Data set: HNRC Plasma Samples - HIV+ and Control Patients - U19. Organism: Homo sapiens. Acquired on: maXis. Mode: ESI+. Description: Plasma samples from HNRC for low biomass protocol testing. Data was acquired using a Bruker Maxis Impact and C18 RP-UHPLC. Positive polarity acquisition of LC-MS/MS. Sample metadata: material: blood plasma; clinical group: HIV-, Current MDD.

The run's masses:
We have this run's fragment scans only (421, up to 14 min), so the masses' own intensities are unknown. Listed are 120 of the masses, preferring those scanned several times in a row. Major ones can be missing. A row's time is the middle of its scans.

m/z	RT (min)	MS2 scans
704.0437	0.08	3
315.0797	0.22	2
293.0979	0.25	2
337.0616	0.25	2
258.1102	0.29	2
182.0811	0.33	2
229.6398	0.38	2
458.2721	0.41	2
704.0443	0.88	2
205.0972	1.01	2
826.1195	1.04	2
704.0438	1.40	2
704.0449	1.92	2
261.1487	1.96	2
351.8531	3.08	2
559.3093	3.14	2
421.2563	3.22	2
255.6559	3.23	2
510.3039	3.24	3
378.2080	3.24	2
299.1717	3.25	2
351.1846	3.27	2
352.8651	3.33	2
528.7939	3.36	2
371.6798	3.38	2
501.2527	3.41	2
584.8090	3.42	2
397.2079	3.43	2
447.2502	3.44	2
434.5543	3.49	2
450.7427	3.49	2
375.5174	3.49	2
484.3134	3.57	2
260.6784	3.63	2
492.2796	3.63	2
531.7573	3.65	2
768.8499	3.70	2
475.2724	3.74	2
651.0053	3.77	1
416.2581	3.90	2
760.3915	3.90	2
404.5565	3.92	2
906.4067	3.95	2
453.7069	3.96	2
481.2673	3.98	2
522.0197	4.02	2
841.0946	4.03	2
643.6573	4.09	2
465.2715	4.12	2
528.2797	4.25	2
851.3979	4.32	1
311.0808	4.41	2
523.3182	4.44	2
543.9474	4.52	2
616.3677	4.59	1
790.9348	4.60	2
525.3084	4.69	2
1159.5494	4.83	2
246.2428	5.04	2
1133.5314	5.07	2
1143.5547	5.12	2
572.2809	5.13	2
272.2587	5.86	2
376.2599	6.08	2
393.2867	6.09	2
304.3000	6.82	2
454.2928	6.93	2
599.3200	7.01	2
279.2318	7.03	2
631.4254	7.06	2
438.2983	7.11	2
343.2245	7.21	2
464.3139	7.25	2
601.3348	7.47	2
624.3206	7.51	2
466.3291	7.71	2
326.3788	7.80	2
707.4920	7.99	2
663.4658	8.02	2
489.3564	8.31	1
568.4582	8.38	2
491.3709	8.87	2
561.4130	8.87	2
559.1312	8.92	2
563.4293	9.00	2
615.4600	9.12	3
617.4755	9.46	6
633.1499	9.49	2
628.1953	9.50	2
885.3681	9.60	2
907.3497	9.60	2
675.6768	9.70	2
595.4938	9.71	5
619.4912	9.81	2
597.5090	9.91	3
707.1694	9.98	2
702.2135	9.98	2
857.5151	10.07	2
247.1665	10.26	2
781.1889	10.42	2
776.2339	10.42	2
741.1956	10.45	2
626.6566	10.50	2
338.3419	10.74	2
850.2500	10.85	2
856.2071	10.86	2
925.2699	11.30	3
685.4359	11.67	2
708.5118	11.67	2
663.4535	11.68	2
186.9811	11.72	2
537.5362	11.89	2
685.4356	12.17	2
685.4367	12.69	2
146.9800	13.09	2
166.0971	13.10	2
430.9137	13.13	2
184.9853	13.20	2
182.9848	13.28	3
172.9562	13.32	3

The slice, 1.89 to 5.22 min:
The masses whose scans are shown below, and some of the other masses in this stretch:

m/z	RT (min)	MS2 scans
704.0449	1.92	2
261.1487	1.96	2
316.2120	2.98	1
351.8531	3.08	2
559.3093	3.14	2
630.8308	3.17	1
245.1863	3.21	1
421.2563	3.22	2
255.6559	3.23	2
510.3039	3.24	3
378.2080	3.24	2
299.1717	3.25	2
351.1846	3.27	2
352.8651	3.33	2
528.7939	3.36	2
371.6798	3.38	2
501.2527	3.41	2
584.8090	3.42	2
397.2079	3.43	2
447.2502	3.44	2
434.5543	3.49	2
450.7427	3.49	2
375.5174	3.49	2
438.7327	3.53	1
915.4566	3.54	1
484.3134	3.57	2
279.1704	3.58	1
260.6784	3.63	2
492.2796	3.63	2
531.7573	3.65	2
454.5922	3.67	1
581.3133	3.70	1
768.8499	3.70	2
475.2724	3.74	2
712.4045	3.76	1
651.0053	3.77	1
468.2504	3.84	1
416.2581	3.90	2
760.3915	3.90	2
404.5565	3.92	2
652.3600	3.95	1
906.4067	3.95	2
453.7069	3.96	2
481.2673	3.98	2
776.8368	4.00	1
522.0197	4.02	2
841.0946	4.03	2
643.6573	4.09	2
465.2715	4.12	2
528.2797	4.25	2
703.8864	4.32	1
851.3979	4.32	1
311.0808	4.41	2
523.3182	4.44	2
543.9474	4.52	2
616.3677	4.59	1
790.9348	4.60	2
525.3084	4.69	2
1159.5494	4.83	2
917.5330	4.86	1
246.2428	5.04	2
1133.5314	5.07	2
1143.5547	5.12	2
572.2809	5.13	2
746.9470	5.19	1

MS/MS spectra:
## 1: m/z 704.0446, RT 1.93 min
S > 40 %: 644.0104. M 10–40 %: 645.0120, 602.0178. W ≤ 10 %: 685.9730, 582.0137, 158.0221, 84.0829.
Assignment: Candidate ion formulas, none certain: C19H22ClF3N3O20+ 0.89. Top candidate: [M+H]+ of C19H21ClF3N3O20. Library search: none.

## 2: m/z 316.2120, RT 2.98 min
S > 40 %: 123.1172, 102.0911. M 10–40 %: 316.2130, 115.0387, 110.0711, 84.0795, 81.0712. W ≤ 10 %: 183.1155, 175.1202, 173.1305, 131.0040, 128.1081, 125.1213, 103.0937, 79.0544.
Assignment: Ion C16H30NO5+, likely [M+H]+ of C16H29NO5; structure open. A better scan would help confirm this.
Peaks: m/z 102.0911 C5H12NO+; m/z 115.0387 C5H7O3+; m/z 123.1172 C9H15+; m/z 316.2130 precursor
Ranked candidates for C16H29NO5 [M+H]+: COC(=O)CCC(=O)OCCN1C(C)(C)CC(O)CC1(C)C: 24%; none of these: 76%

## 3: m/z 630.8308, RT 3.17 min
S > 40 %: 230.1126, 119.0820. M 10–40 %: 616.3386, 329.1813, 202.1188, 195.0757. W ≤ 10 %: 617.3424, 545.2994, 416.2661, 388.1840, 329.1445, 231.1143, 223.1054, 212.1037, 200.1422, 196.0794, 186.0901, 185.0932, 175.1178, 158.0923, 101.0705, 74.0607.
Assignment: Low-mass fragments fit 119.0820 C4H11N2O2+, 101.0705 C4H9N2O+. Formula: undetermined. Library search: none.

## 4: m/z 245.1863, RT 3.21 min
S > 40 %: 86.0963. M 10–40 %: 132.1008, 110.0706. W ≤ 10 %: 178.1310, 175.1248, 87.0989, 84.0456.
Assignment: Likely Leucylleucine, CC(C)CC(N)C(=O)NC(CC(C)C)C(=O)O or a close isomer (C12H24N2O3, [M+H]+). Likely class: Carboxylic acids and derivatives.
Peaks: m/z 86.0963 C5H12N+
Ranked candidates for C12H24N2O3 [M+H]+: Leucylleucine, CC(C)CC(N)C(=O)NC(CC(C)C)C(=O)O: 22%; H-Leu-Ile-OH, CCC(C)C(NC(=O)C(N)CC(C)C)C(=O)O: 11%; H-Ile-Leu-OH, CCC(C)C(N)C(=O)NC(CC(C)C)C(=O)O: 6%; Isoleucylisoleucine, CCC(C)C(N)C(=O)NC(C(=O)O)C(C)CC: 3%; none of these: 58%

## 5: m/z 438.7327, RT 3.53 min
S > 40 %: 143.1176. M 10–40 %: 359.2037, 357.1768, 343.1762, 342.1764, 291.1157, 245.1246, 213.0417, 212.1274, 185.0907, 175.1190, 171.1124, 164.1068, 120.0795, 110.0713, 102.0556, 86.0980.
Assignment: Low-mass fragments fit 171.1124 C8H15N2O2+, 164.1068 C10H14NO+, 143.1176 C7H15N2O+, 110.0713 C5H8N3+. Formula: undetermined. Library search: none.

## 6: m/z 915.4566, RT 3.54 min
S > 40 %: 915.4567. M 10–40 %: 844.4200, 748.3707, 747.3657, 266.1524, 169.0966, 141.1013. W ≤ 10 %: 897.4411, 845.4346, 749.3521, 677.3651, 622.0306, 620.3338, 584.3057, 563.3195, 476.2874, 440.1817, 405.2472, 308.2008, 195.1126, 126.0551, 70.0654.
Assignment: Best ion formula, uncertain: C42H63N10O13+.
Peaks: m/z 70.0654 C4H8N+; m/z 126.0551 C6H8NO2+; m/z 141.1013 C7H13N2O+; m/z 169.0966 C8H13N2O2+; m/z 195.1126 C10H15N2O2+; m/z 266.1524 C16H18N4+•; m/z 308.2008 C21H26NO+; m/z 747.3657 C34H51N8O11+; m/z 844.4200 C39H58N9O12+ (C3H5NO lost); m/z 915.4567 precursor
Ranked candidates for C42H62N10O13 [M+H]+: CCC(C)C(NC(=O)C1CCCN1C(=O)C1CCCN1C(=O)C1CCCN1C(=O)C(C)N)C(=O)NC(CO)C(=O)NCC(=O)NCC(=O)NCC(=O)NC(Cc1ccc(O)cc1)C(=O)O: 10%; none of these: 90%

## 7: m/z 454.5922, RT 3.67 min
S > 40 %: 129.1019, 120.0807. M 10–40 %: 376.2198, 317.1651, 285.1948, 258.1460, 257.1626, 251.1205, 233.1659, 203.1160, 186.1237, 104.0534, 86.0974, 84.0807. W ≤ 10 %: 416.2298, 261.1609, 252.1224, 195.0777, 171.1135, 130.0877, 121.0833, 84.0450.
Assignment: Low-mass fragments fit 129.1019 C6H13N2O+, 120.0807 C8H10N+, 84.0807 C5H10N+. Formula: undetermined. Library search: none.

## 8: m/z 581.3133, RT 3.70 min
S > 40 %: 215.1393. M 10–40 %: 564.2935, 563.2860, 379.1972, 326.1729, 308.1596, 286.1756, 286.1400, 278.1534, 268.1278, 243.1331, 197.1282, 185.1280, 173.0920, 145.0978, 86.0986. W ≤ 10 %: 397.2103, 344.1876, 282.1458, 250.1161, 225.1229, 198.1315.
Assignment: Low-mass fragments fit 173.0920 C7H13N2O3+. Formula: undetermined. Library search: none.

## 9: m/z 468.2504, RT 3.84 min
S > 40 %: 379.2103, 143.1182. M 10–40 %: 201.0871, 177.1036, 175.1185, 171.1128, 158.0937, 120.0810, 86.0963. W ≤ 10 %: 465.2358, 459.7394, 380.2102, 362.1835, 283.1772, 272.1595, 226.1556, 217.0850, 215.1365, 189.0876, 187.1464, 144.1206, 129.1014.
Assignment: Low-mass fragments fit 171.1128 C8H15N2O2+, 143.1182 C7H15N2O+, 120.0810 C8H10N+, 86.0963 C5H12N+. Formula: undetermined. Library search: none.

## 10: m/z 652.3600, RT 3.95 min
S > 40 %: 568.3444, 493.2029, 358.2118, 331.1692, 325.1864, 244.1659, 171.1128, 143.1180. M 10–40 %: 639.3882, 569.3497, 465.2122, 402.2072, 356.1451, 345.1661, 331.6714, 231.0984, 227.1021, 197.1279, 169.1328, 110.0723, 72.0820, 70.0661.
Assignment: Low-mass fragments fit 171.1128 C8H15N2O2+, 143.1180 C7H15N2O+. Formula: undetermined. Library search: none.

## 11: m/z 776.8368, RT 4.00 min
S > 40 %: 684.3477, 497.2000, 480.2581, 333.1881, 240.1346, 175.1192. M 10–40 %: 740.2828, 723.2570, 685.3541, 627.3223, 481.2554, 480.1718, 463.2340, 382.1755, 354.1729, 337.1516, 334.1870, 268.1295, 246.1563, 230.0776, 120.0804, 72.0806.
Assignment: Low-mass fragments fit 120.0804 C8H10N+, 72.0806 C4H10N+. Formula: undetermined. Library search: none.

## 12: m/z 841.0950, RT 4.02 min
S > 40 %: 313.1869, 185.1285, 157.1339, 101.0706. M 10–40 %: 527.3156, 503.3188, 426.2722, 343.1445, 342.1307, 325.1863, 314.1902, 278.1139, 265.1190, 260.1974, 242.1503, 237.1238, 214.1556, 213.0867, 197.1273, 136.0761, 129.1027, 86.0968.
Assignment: Low-mass fragments fit 157.1339 C8H17N2O+, 136.0761 C8H10NO+, 101.0706 C4H9N2O+, 86.0968 C5H12N+. Formula: undetermined. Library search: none.

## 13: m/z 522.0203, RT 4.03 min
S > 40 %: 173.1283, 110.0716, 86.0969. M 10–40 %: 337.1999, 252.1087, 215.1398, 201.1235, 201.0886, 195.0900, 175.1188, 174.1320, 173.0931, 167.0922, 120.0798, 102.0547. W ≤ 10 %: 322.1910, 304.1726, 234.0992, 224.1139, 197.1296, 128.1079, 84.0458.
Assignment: Low-mass fragments fit 173.1283 C8H17N2O2+, 167.0922 C7H11N4O+, 110.0716 C5H8N3+, 102.0547 C4H8NO2+, 86.0969 C5H12N+. Formula: undetermined. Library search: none.

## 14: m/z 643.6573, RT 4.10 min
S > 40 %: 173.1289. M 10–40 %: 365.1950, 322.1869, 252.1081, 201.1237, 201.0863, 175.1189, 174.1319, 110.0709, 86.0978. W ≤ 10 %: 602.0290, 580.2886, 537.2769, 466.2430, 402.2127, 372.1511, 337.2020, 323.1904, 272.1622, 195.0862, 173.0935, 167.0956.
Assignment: Low-mass fragments fit 173.1289 C8H17N2O2+, 110.0709 C5H8N3+. Formula: undetermined. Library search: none.

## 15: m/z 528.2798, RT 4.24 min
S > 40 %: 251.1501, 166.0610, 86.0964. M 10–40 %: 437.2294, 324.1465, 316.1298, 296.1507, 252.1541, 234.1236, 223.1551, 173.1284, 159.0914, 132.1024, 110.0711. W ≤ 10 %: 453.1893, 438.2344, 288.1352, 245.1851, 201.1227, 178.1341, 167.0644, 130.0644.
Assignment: Low-mass fragments fit 173.1284 C8H17N2O2+, 159.0914 C10H11N2+, 132.1024 C6H14NO2+, 110.0711 C5H8N3+, 86.0964 C5H12N+. Formula: undetermined. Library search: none.

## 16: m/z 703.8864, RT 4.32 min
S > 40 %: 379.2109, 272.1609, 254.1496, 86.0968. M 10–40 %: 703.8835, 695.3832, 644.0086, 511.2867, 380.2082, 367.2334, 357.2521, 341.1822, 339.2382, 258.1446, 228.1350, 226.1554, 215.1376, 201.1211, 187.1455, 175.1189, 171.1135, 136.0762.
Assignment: Low-mass fragments fit 136.0762 C8H10NO+, 86.0968 C5H12N+. Formula: undetermined. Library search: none.

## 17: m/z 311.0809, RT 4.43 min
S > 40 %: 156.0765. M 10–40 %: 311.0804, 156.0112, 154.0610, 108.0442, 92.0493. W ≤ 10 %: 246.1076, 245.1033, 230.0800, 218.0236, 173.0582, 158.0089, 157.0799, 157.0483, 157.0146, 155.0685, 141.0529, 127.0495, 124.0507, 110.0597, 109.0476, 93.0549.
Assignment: Likely Sulfadimethoxine, COc1cc(NS(=O)(=O)c2ccc(N)cc2)nc(OC)n1 (C12H14N4O4S, [M+H]+).
Peaks: m/z 92.0493 C6H6N+ (piece *c1ccc(N)cc1); m/z 108.0442 C6H6NO+; m/z 127.0495 C5H7N2O2+; m/z 154.0610 C6H8N3O2+ (piece *Nc1cc(OC)nc(OC)n1); m/z 156.0112 C6H6NO2S+ (piece *S(=O)(=O)c1ccc(N)cc1); m/z 156.0765 C6H10N3O2+ (piece *Nc1cc(OC)nc(OC)n1); m/z 218.0236 C6H8N3O4S+ (piece *S(=O)(=O)Nc1cc(OC)nc(OC)n1); m/z 245.1033 C12H13N4O2+ (H2O2S lost); m/z 311.0804 precursor
Ranked candidates for C12H14N4O4S [M+H]+: Sulfadimethoxine, COc1cc(NS(=O)(=O)c2ccc(N)cc2)nc(OC)n1: 79%; sulphamoprine, COc1cc(OC)nc(NS(=O)(=O)c2ccc(N)cc2)n1: 9%; Sulfadoxine, COc1ncnc(NS(=O)(=O)c2ccc(N)cc2)c1OC: 5%; none of these: 7%

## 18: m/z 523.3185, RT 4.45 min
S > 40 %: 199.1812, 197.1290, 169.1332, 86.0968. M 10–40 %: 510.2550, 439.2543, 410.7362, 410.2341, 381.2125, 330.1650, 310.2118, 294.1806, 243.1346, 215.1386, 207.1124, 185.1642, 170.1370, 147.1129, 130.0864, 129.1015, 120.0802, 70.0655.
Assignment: Low-mass fragments fit 169.1332 C9H17N2O+, 147.1129 C6H15N2O2+, 130.0864 C6H12NO2+, 120.0802 C8H10N+, 86.0968 C5H12N+, 70.0655 C4H8N+. Formula: undetermined. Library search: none.

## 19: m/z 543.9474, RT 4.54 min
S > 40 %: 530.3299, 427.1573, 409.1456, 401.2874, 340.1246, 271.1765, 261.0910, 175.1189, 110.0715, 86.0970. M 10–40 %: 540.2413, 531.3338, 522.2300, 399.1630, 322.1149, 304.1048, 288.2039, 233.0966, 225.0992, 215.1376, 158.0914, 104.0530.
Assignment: Low-mass fragments fit 110.0715 C5H8N3+. Formula: undetermined. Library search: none.

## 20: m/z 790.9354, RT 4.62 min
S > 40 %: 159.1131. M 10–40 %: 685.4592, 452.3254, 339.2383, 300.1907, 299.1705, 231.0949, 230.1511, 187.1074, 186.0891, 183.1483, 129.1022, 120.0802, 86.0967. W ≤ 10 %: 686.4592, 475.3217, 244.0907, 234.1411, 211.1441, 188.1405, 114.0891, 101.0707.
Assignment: Low-mass fragments fit 159.1131 C7H15N2O2+, 129.1022 C6H13N2O+, 120.0802 C8H10N+, 101.0707 C4H9N2O+, 86.0967 C5H12N+. Formula: undetermined. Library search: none.

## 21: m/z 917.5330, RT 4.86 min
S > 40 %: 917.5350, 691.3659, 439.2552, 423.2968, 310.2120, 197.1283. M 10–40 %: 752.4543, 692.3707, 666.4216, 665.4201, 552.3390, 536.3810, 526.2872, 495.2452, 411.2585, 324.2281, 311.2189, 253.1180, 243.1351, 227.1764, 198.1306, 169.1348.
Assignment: Best ion formula, uncertain: C45H73N8O12+.
Peaks: m/z 197.1283 C10H17N2O2+; m/z 243.1351 C12H15N6+; m/z 253.1180 C12H17N2O4+; m/z 310.2120 C16H28N3O3+; m/z 311.2189 C14H27N6O2+; m/z 324.2281 C17H30N3O3+; m/z 536.3810 C28H50N5O5+; m/z 752.4543 C36H62N7O10+; m/z 917.5350 precursor

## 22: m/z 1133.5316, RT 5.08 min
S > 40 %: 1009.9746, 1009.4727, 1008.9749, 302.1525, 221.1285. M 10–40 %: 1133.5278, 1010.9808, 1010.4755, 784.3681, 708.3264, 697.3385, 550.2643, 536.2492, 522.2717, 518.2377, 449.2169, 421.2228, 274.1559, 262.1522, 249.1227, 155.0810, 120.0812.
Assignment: Low-mass fragments fit 155.0810 C7H11N2O2+, 120.0812 C8H10N+. Formula: undetermined. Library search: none.

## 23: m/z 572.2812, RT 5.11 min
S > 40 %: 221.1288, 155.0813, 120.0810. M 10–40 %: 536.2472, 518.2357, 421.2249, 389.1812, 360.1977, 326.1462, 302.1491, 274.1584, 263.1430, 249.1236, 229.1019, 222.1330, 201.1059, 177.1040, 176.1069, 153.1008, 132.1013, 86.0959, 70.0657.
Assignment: Low-mass fragments fit 155.0813 C7H11N2O2+, 120.0810 C8H10N+, 86.0959 C5H12N+. Formula: undetermined. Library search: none.

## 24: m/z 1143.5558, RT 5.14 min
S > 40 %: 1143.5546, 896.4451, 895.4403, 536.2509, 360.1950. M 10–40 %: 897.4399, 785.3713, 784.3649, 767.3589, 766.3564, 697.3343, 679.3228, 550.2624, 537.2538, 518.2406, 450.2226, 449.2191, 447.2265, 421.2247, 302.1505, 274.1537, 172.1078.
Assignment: Tentatively CSCCC(NC(=O)C1CCCN1C(=O)C(CO)NC(=O)C(Cc1ccccc1)NC(=O)C(Cc1ccccc1)NC(=O)CNC(=O)C1CCCN1C(=O)C(Cc1ccccc1)NC(=O)C(N)C(C)O)C(=O)NC(CC(C)C)C(=O)O or a related isomer (C57H78N10O13S, [M+H]+).
Peaks: m/z 172.1078 C7H14N3O2+; m/z 274.1537 C13H18N6O+•; m/z 1143.5546 precursor
Ranked candidates for C57H78N10O13S [M+H]+: CSCCC(NC(=O)C1CCCN1C(=O)C(CO)NC(=O)C(Cc1ccccc1)NC(=O)C(Cc1ccccc1)NC(=O)CNC(=O)C1CCCN1C(=O)C(Cc1ccccc1)NC(=O)C(N)C(C)O)C(=O)NC(CC(C)C)C(=O)O: 11%; none of these: 89%

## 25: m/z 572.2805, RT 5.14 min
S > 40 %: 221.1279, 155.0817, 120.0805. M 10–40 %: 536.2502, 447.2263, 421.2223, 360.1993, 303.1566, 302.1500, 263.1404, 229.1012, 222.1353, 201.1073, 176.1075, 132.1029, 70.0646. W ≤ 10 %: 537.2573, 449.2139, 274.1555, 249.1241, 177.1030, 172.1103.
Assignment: Low-mass fragments fit 155.0817 C7H11N2O2+, 120.0805 C8H10N+, 70.0646 C4H8N+. Formula: undetermined. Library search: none.

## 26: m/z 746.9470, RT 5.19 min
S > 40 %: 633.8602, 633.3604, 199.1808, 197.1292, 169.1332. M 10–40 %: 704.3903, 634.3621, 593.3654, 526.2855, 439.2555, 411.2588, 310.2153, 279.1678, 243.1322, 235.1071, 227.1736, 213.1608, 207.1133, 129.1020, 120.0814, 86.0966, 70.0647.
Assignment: Low-mass fragments fit 169.1332 C9H17N2O+, 129.1020 C6H13N2O+, 86.0966 C5H12N+, 70.0647 C4H8N+. Formula: undetermined. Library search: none.

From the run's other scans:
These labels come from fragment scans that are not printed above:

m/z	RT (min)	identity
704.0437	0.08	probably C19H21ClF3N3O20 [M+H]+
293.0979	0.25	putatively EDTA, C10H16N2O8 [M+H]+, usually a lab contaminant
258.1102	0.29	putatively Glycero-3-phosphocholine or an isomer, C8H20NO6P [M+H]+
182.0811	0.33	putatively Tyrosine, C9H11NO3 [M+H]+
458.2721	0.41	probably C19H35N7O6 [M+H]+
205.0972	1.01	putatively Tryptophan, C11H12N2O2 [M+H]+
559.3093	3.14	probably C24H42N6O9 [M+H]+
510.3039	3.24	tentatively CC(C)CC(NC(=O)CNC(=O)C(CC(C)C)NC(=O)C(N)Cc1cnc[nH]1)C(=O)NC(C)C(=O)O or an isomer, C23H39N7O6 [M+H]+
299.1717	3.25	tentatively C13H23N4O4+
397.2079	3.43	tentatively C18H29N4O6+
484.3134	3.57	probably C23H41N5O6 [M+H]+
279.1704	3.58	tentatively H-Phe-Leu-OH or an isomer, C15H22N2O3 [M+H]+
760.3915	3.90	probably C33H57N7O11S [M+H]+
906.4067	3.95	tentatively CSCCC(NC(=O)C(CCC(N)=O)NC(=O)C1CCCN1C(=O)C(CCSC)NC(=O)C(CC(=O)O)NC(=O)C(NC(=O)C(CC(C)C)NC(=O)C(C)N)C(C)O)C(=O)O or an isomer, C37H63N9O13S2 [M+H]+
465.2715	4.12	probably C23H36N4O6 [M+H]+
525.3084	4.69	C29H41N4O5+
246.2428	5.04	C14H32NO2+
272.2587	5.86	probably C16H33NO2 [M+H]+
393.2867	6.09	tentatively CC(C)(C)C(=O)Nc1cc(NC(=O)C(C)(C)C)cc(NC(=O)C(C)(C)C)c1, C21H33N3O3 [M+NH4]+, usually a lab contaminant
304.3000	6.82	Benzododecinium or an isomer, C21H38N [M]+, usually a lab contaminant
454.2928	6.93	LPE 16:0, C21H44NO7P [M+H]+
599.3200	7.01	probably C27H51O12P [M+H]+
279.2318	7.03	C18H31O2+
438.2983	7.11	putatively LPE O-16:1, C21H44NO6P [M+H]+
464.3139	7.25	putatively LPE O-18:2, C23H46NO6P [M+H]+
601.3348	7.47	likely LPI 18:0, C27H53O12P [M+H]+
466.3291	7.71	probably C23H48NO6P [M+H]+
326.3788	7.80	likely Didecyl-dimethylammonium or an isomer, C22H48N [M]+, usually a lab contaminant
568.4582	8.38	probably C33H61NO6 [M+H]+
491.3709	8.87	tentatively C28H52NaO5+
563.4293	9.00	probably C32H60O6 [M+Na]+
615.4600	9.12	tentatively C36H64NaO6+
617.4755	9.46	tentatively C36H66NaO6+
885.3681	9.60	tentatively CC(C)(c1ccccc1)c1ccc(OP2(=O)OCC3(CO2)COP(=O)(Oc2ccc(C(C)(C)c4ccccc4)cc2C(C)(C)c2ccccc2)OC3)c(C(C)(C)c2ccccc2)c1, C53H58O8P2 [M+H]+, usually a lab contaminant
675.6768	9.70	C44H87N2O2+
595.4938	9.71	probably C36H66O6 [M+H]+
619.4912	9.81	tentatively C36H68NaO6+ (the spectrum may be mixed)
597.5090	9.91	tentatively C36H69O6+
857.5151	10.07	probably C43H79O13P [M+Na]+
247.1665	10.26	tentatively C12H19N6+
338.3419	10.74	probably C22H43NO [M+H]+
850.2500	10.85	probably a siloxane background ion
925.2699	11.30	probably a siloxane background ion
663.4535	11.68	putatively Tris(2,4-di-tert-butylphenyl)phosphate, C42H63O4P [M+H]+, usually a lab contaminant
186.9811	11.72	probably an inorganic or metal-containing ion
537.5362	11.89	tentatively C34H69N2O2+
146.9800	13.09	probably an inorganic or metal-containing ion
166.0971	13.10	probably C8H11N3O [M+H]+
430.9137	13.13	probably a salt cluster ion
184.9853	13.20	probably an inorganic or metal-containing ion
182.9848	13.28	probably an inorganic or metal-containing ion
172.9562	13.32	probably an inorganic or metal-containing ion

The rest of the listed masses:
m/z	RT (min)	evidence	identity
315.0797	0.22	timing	probably [M+Na]+ of the molecule that gives 293.0979 (putatively EDTA), usually a lab contaminant
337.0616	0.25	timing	probably [M+2Na-H]+ of the molecule that gives 293.0979 (putatively EDTA), usually a lab contaminant
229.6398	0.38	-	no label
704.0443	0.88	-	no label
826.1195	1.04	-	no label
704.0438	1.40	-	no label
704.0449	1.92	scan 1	no label
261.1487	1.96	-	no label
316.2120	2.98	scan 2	probably C16H29NO5 [M+H]+
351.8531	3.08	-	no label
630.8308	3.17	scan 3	no label
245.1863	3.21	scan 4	likely Leucylleucine or an isomer, C12H24N2O3 [M+H]+
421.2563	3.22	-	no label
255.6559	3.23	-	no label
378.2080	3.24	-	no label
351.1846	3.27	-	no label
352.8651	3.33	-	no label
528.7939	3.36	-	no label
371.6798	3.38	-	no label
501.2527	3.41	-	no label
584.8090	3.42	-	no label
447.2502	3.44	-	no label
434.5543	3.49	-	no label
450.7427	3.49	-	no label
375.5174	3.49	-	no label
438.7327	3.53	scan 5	no label
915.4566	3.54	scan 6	tentatively C42H63N10O13+
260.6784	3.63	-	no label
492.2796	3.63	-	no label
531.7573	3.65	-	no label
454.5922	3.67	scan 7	no label
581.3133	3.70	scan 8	no label
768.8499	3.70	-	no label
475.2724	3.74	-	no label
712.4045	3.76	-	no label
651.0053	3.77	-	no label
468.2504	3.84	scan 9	no label
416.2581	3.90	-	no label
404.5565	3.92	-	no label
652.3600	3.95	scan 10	no label
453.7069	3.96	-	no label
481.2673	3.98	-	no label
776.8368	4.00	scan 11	no label
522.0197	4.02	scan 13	no label
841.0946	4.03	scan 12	no label
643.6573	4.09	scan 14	no label
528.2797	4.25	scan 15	no label
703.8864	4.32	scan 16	no label
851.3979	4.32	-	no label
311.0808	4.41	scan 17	likely Sulfadimethoxine, C12H14N4O4S [M+H]+, often an added standard
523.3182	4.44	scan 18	no label
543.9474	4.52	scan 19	no label
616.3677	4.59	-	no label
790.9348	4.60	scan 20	no label
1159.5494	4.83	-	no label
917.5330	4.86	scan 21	tentatively C45H73N8O12+
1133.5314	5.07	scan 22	no label
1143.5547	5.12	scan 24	tentatively CSCCC(NC(=O)C1CCCN1C(=O)C(CO)NC(=O)C(Cc1ccccc1)NC(=O)C(Cc1ccccc1)NC(=O)CNC(=O)C1CCCN1C(=O)C(Cc1ccccc1)NC(=O)C(N)C(C)O)C(=O)NC(CC(C)C)C(=O)O or an isomer, C57H78N10O13S [M+H]+
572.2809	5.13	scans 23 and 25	no label
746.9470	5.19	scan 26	no label
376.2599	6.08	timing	probably [M+H]+ of the molecule that gives 393.2867 (C21H33N3O3), usually a lab contaminant
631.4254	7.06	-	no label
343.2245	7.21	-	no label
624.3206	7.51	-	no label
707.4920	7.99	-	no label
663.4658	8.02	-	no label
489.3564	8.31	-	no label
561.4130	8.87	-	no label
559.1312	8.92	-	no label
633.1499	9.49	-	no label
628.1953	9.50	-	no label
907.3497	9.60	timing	probably [M+Na]+ of the molecule that gives 885.3681 (C53H58O8P2), usually a lab contaminant
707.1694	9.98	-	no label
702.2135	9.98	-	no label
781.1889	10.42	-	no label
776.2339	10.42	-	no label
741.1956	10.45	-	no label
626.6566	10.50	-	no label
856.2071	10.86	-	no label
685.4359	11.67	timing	probably [M+Na]+ of the molecule that gives 663.4535 (putatively Tris(2,4-di-tert-butylphenyl)phosphate), usually a lab contaminant
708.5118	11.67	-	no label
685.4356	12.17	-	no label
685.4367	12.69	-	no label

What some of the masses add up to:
- At 0.25 min, 3 masses probably come from one molecule, putatively EDTA (C10H16N2O8), usually a lab contaminant: 293.0979 [M+H]+, 315.0797 [M+Na]+ and 337.0616 [M+2Na-H]+.
- At 6.09 min, 2 masses probably come from one molecule, tentatively CC(C)(C)C(=O)Nc1cc(NC(=O)C(C)(C)C)cc(NC(=O)C(C)(C)C)c1 (C21H33N3O3), usually a lab contaminant: 393.2867 [M+NH4]+ and 376.2599 [M+H]+.
- At 9.60 min, 2 masses probably come from one molecule, tentatively CC(C)(c1ccccc1)c1ccc(OP2(=O)OCC3(CO2)COP(=O)(Oc2ccc(C(C)(C)c4ccccc4)cc2C(C)(C)c2ccccc2)OC3)c(C(C)(C)c2ccccc2)c1 (C53H58O8P2), usually a lab contaminant: 885.3681 [M+H]+ and 907.3497 [M+Na]+.
- At 11.68 min, 2 masses probably come from one molecule, putatively Tris(2,4-di-tert-butylphenyl)phosphate (C42H63O4P), usually a lab contaminant: 663.4535 [M+H]+ and 685.4359 [M+Na]+.